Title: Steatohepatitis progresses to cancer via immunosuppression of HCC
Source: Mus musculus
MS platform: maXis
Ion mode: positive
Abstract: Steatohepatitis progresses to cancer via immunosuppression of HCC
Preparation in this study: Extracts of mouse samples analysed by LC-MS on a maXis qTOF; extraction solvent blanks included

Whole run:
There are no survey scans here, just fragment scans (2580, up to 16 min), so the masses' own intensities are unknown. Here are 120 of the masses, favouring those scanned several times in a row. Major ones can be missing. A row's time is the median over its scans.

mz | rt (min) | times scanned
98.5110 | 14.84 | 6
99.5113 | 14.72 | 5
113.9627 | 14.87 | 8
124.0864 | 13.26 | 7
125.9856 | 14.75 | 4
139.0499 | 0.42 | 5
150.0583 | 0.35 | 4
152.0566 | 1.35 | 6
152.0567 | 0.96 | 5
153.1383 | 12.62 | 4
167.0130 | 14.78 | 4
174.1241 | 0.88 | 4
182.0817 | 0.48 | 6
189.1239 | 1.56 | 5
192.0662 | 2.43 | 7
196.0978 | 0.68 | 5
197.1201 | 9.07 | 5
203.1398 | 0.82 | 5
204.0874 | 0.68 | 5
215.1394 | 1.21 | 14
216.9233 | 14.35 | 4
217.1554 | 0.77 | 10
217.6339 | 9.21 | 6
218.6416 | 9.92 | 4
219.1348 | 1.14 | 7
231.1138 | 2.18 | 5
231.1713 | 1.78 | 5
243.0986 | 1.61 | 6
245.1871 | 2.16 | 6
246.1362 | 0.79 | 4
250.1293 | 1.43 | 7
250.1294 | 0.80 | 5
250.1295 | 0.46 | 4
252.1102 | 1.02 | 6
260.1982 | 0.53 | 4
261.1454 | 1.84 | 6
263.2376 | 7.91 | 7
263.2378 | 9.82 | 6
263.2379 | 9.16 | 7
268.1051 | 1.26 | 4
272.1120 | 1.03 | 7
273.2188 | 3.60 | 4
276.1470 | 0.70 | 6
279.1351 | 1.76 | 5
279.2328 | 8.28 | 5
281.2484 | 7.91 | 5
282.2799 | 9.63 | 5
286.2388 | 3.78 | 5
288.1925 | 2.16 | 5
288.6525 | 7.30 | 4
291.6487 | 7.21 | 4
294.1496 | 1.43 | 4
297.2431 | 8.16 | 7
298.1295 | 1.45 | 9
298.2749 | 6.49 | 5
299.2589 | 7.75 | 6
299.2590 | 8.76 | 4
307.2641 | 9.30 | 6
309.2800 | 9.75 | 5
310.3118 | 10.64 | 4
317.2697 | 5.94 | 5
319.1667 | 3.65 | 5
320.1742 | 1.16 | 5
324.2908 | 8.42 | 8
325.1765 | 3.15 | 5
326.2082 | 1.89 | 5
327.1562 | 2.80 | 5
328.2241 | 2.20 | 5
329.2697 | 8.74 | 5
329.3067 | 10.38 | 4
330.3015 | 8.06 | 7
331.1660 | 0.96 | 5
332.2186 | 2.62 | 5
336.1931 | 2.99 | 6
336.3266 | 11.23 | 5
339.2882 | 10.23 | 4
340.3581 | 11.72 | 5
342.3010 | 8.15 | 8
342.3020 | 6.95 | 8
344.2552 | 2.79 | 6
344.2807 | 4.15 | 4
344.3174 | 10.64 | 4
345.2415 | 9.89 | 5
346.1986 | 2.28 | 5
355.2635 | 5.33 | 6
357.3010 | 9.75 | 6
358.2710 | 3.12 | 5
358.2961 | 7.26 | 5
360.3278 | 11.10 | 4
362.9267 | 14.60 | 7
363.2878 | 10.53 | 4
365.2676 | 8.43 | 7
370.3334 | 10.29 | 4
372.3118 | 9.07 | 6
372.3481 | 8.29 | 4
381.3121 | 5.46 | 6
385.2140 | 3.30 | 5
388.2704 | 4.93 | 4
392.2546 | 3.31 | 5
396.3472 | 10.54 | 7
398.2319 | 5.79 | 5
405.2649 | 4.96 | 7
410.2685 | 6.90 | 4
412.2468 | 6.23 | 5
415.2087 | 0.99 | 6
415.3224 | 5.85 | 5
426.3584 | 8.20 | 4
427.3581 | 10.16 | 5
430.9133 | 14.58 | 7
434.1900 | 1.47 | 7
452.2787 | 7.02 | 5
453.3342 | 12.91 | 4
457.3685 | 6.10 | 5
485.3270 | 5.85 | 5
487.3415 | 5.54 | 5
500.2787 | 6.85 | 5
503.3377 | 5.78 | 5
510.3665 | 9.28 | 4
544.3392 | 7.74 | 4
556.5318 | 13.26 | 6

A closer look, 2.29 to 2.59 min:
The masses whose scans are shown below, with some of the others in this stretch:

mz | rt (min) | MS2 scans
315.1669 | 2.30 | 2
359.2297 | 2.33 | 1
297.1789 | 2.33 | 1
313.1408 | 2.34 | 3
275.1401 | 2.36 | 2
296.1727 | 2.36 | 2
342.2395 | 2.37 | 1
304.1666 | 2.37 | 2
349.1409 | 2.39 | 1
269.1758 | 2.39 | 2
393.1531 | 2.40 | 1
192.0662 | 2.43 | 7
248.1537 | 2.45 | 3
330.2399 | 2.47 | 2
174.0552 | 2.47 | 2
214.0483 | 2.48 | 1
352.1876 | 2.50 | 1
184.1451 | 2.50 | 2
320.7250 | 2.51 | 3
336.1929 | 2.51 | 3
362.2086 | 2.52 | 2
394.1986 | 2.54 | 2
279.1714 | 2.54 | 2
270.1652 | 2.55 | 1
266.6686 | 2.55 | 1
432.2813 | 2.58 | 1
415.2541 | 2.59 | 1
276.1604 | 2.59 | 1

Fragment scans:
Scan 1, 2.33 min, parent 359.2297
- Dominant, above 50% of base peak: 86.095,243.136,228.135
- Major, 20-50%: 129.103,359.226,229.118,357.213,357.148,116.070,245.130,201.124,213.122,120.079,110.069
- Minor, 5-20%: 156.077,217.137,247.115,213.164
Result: Best ion formula, uncertain: C16H31N4O5+.
Peaks:
359.226 precursor
243.136 C11H19N2O4+
229.118 C10H17N2O4+
228.135 C10H18N3O3+
201.124 C9H17N2O3+
156.077 C6H10N3O2+
129.103 C6H13N2O+
116.070 C5H10NO2+
Chance of each structure for C16H30N4O5 [M+H]+:
Leu-Asn-Leu, CC(C)CC(N)C(=O)NC(CC(N)=O)C(=O)NC(CC(C)C)C(=O)O (20%)
Ile-Asn-Ile, CCC(C)C(N)C(=O)NC(CC(N)=O)C(=O)NC(C(=O)O)C(C)CC (12%)
Leu-Asn-Ile, CCC(C)C(NC(=O)C(CC(N)=O)NC(=O)C(N)CC(C)C)C(=O)O (10%)
Ile-Asn-Leu, CCC(C)C(N)C(=O)NC(CC(N)=O)C(=O)NC(CC(C)C)C(=O)O (4%)
not listed (54%)

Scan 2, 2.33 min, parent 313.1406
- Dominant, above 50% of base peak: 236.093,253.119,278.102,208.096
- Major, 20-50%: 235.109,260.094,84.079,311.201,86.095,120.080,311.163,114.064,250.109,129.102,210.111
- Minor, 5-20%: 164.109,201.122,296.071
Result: Best ion formula, uncertain: C14H21N2O6+. A better scan would help confirm this.

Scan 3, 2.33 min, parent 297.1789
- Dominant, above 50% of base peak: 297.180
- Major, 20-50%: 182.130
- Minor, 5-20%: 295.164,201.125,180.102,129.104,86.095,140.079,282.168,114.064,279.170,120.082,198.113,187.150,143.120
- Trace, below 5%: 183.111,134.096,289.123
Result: Fragments with one fitting formula: 134.096 C9H12N+, 86.095 C5H12N+. Formula: undetermined. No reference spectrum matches.

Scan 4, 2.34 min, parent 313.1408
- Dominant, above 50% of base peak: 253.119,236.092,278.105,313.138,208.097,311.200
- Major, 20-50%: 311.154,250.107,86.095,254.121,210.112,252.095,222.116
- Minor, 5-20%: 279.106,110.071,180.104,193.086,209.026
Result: Best ion formula, uncertain: C14H21N2O6+. A better scan would help confirm this.

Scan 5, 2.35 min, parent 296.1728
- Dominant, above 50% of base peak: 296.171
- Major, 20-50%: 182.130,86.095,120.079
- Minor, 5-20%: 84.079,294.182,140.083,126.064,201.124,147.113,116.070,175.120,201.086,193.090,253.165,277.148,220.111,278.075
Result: Neutral losses: HNCO to 253.165. Fragments with one fitting formula: 147.113 C6H15N2O2+, 116.070 C5H10NO2+. Formula: undetermined. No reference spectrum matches.

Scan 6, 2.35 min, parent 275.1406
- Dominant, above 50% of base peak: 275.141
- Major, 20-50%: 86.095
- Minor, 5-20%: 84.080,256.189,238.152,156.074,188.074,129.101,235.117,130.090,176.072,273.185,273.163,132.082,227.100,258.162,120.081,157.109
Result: Fragments with one fitting formula: 132.082 C9H10N+, 120.081 C8H10N+. Formula: undetermined. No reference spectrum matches.

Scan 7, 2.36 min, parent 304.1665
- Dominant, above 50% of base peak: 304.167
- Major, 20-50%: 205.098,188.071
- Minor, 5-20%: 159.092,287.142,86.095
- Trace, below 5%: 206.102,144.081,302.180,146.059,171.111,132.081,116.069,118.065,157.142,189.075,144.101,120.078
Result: Tentatively Val-trp, CC(C)C(N)C(=O)NC(Cc1c[nH]c2ccccc12)C(=O)O or a related isomer (C16H21N3O3, [M+H]+).
Peaks:
304.167 precursor
205.098 C11H13N2O2+ (loss of C5H9NO)
188.071 C11H10NO2+
159.092 C10H11N2+
146.059 C9H8NO+
144.101 C7H14NO2+
144.081 C10H10N+
132.081 C9H10N+
118.065 C8H8N+

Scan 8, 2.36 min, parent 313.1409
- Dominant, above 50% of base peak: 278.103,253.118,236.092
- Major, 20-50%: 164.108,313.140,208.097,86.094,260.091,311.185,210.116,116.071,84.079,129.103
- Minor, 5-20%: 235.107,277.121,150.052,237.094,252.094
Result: Best ion formula, uncertain: C14H21N2O6+.
Peaks:
313.140 precursor
278.103 C14H16NO5+ (loss of H2O + NH3)
260.091 C14H14NO4+ (loss of 2 H2O + NH3)
253.118 C12H17N2O4+ (loss of C2H4O2)
236.092 C12H14NO4+ (loss of C2H7NO2)
235.107 C12H15N2O3+ (loss of C2H6O3)
208.097 C11H14NO3+
164.108 C10H14NO+
129.103 C6H13N2O+
116.071 C5H10NO2+

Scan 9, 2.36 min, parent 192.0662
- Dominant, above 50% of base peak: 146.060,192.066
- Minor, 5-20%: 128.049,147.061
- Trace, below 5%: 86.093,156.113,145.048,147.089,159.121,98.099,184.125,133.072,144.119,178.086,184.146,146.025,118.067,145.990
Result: Likely formula C10H9NO3 ([M+H]+, ion C10H10NO3+). A better scan would help confirm this.
Peaks:
192.066 precursor
146.060 C9H8NO+ (loss of CH2O2)
128.049 C9H6N+ (loss of CH2O2 + H2O)
Chance of each structure for C10H9NO3 [M+H]+:
5-hydroxyindole-3-acetic acid, O=C(O)Cc1c[nH]c2ccc(O)cc12 (27%)
not listed (73%)

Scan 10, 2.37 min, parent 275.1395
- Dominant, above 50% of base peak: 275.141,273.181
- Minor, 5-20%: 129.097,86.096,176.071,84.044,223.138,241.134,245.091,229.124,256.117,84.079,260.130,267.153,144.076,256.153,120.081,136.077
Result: Best ion formula, uncertain: C15H19N2O3+. A better scan would help confirm this.

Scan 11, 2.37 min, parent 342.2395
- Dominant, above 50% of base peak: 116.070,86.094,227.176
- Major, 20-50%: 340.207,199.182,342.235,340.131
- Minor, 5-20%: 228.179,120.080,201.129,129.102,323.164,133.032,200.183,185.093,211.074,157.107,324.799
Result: Likely formula C17H31N3O4 ([M+H]+, ion C17H32N3O4+).

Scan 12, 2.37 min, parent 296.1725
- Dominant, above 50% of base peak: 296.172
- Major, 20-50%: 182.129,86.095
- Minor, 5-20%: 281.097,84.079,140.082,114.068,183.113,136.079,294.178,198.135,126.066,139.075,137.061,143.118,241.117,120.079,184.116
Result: Fragments with one fitting formula: 143.118 C7H15N2O+, 126.066 C5H8N3O+, 86.095 C5H12N+. Formula: undetermined. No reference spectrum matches.

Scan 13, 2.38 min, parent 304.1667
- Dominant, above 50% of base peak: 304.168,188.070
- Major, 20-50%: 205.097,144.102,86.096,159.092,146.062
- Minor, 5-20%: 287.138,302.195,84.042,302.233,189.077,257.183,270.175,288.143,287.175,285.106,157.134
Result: Likely Val-trp, CC(C)C(N)C(=O)NC(Cc1c[nH]c2ccccc12)C(=O)O or a close isomer (C16H21N3O3, [M+H]+).
Peaks:
304.168 precursor
287.138 C16H19N2O3+ (loss of NH3)
205.097 C11H13N2O2+ (loss of C5H9NO)
189.077 C11H11NO2+•
188.070 C11H10NO2+
159.092 C10H11N2+
157.134 C8H17N2O+
144.102 C7H14NO2+
86.096 C5H12N+
Chance of each structure for C16H21N3O3 [M+H]+:
Val-trp, CC(C)C(N)C(=O)NC(Cc1c[nH]c2ccccc12)C(=O)O (23%)
2-(2-aminopentanoylamino)-3-(1H-indol-3-yl)propanoic acid, CCCC(N)C(=O)NC(Cc1c[nH]c2ccccc12)C(=O)O (20%)
not listed (57%)

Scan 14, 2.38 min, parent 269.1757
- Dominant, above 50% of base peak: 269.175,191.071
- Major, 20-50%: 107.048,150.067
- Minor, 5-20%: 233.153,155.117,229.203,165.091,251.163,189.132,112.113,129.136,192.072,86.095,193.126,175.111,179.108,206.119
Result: Neutral losses: H2O to 251.163, 2 H2O to 233.153. Formula: undetermined. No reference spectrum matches.

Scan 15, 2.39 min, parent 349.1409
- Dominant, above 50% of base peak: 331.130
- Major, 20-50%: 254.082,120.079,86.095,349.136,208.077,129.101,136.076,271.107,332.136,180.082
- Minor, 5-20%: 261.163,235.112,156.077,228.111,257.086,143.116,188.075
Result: Best ion formula, uncertain: C17H21N2O6+. A better scan would help confirm this.
Peaks:
349.136 precursor
332.136 C17H20N2O5+•
331.130 C17H19N2O5+ (loss of H2O)
271.107 C15H15N2O3+ (loss of C2H6O3)
254.082 C15H12NO3+
228.111 C10H16N2O4+•
180.082 C13H10N+
136.076 C8H10NO+
129.101 C6H13N2O+

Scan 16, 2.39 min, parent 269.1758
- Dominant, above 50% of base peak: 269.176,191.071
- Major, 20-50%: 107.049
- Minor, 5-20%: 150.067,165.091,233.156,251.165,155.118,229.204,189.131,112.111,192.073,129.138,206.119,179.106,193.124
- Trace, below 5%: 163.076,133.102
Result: Likely formula C15H24O4 ([M+H]+, ion C15H25O4+).

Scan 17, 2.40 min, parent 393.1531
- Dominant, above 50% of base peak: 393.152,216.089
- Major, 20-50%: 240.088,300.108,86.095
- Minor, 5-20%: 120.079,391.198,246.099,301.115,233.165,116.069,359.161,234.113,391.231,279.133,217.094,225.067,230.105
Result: Best ion formula, uncertain: C16H21N6O6+. A better scan would help confirm this.
Peaks:
393.152 precursor
301.115 C11H17N4O6+ (loss of C5H4N2)
300.108 C14H14N5O3+ (loss of C2H7NO3)
246.099 C11H12N5O2+
234.113 C13H16NO3+
233.165 C14H21N2O+
225.067 C13H9N2O2+
216.089 C10H10N5O+
Chance of each structure for C16H20N6O6 [M+H]+:
COC(=O)NC(C(=O)OC)C(O)Cc1c(C)nc2n(C)c3nc[nH]c3c(=O)n12 (24%)
not listed (76%)

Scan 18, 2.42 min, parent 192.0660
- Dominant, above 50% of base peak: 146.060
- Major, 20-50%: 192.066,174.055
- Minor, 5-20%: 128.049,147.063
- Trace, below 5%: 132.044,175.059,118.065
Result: [M+H]+ of C10H9NO3, probably (2-oxo-2,3-dihydro-1H-indol-3-yl)acetic acid, O=C(O)CC1C(O)=Nc2ccccc21.
Peaks:
192.066 precursor
174.055 C10H8NO2+ (loss of H2O)
146.060 C9H8NO+ (loss of CH2O2)
132.044 C8H6NO+ (loss of C2H4O2)
128.049 C9H6N+ (loss of CH2O2 + H2O)
Chance of each structure for C10H9NO3 [M+H]+:
(2-oxo-2,3-dihydro-1H-indol-3-yl)acetic acid, O=C(O)CC1C(O)=Nc2ccccc21 (78%)
4-hydroxy-1,2-dihydroquinoline-2-carboxylic acid, O=C(O)C1C=C(O)c2ccccc2N1 (3%)
not listed (19%)

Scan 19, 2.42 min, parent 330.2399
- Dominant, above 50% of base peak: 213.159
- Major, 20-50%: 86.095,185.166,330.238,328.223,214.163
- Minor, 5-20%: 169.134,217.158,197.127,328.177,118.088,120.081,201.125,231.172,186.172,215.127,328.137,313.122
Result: Tentatively Ile-Val-Val, CCC(C)C(N)C(=O)NC(C(=O)NC(C(=O)O)C(C)C)C(C)C or a related isomer (C16H31N3O4, [M+H]+).
Peaks:
330.238 precursor
231.172 C11H23N2O3+ (loss of C5H9NO)
215.127 C11H19O4+
213.159 C11H21N2O2+
185.166 C10H21N2O+
169.134 C9H17N2O+
120.081 C8H10N+
Chance of each structure for C16H31N3O4 [M+H]+:
Ile-Val-Val, CCC(C)C(N)C(=O)NC(C(=O)NC(C(=O)O)C(C)C)C(C)C (8%)
Leu-Val-Val, CC(C)CC(N)C(=O)NC(C(=O)NC(C(=O)O)C(C)C)C(C)C (6%)
not listed (86%)

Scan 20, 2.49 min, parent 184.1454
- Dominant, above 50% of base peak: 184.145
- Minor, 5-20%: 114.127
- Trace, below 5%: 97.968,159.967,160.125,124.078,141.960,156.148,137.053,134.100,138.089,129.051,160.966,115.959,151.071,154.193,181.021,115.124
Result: Best ion formula, uncertain: C9H18N3O+. The call may need more than this one scan.

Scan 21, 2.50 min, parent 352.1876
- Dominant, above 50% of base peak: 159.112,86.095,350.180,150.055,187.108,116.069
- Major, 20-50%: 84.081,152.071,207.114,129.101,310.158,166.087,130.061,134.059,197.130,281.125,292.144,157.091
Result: Likely formula C17H25N3O5 ([M+H]+, ion C17H26N3O5+). A better scan would help confirm this.
Peaks:
292.144 C15H20N2O4+•
281.125 C14H19NO5+•
187.108 C8H15N2O3+
166.087 C9H12NO2+
159.112 C7H15N2O2+
152.071 C8H10NO2+
150.055 C8H8NO2+
130.061 C4H8N3O2+
129.101 C6H13N2O+
84.081 C5H10N+

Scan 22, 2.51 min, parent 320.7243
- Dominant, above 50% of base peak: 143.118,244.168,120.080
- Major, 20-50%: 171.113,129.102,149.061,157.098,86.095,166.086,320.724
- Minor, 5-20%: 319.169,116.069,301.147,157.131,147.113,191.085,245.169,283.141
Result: Formula: undetermined. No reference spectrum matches.

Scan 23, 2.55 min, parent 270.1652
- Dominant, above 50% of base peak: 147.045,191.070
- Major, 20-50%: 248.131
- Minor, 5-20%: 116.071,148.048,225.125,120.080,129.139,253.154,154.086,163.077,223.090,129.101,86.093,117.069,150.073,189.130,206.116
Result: Fragments with one fitting formula: 129.139 C7H17N2+. Formula: undetermined. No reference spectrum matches.

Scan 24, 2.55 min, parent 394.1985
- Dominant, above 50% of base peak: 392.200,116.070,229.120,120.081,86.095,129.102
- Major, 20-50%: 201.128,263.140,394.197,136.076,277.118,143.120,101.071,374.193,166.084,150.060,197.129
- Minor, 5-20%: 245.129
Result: Likely formula C19H27N3O6 ([M+H]+, ion C19H28N3O6+). A better scan would help confirm this.
Peaks:
394.197 precursor
277.118 C14H17N2O4+
263.140 C14H19N2O3+
245.129 C14H17N2O2+
229.120 C10H17N2O4+
201.128 C14H17O+
197.129 C10H17N2O2+
136.076 C8H10NO+
129.102 C6H13N2O+
120.081 C8H10N+
116.070 C5H10NO2+
101.071 C4H9N2O+
Chance of each structure for C19H27N3O6 [M+H]+:
Asp-Leu-Phe, CC(C)CC(NC(=O)C(N)CC(=O)O)C(=O)NC(Cc1ccccc1)C(=O)O (11%)
Leu-Asp-Phe, CC(C)CC(N)C(=O)NC(CC(=O)O)C(=O)NC(Cc1ccccc1)C(=O)O (4%)
Asp-Ile-Phe, CCC(C)C(NC(=O)C(N)CC(=O)O)C(=O)NC(Cc1ccccc1)C(=O)O (4%)
Leu-Phe-Asp, CC(C)CC(N)C(=O)NC(Cc1ccccc1)C(=O)NC(CC(=O)O)C(=O)O (3%)
not listed (78%)

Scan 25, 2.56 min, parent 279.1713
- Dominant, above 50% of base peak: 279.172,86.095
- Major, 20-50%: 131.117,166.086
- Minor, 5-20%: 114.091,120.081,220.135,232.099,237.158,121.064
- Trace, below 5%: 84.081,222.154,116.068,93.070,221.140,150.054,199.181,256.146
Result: Likely formula C15H22N2O3 ([M+H]+, ion C15H23N2O3+).

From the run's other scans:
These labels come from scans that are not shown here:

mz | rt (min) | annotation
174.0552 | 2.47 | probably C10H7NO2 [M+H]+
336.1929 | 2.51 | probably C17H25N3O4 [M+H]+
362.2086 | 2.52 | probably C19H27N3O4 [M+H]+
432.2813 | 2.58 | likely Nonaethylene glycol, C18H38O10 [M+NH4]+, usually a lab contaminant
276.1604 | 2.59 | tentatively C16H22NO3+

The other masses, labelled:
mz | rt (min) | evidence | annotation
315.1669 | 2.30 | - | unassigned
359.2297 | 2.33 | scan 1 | tentatively C16H31N4O5+
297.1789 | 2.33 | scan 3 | unassigned
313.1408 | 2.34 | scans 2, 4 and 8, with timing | tentatively C14H21N2O6+, though it may just be [M+2Na-H]+ of the molecule that gives 269.1758 (C15H24O4)
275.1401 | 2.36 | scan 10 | tentatively C15H19N2O3+
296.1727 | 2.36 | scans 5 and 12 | unassigned
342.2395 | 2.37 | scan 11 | probably C17H31N3O4 [M+H]+
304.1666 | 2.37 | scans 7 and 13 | likely Val-trp or an isomer, C16H21N3O3 [M+H]+
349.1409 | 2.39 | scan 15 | tentatively C17H21N2O6+
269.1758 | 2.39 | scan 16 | probably C15H24O4 [M+H]+
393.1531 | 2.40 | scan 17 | tentatively C16H21N6O6+
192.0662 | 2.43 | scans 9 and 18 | likely (2-oxo-2,3-dihydro-1H-indol-3-yl)acetic acid, C10H9NO3 [M+H]+
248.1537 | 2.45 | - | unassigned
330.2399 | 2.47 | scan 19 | tentatively Ile-Val-Val or an isomer, C16H31N3O4 [M+H]+
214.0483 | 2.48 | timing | probably [M+Na]+ of the molecule that gives 192.0662 (likely (2-oxo-2,3-dihydro-1H-indol-3-yl)acetic acid)
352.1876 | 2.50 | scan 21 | probably C17H25N3O5 [M+H]+
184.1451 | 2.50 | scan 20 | tentatively C9H18N3O+
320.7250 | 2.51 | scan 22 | unassigned
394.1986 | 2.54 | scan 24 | probably C19H27N3O6 [M+H]+
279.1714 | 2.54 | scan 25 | probably C15H22N2O3 [M+H]+
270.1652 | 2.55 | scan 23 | unassigned
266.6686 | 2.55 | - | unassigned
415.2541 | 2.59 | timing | probably [M+H]+ of the molecule that gives 432.2813 (likely Nonaethylene glycol), usually a lab contaminant

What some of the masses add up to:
- At 2.43 min, 2 masses probably come from one molecule, likely (2-oxo-2,3-dihydro-1H-indol-3-yl)acetic acid (C10H9NO3): 192.0662 [M+H]+ and 214.0483 [M+Na]+.
- At 2.58 min, 2 masses probably come from one molecule, likely Nonaethylene glycol (C18H38O10), usually a lab contaminant: 432.2813 [M+NH4]+ and 415.2541 [M+H]+.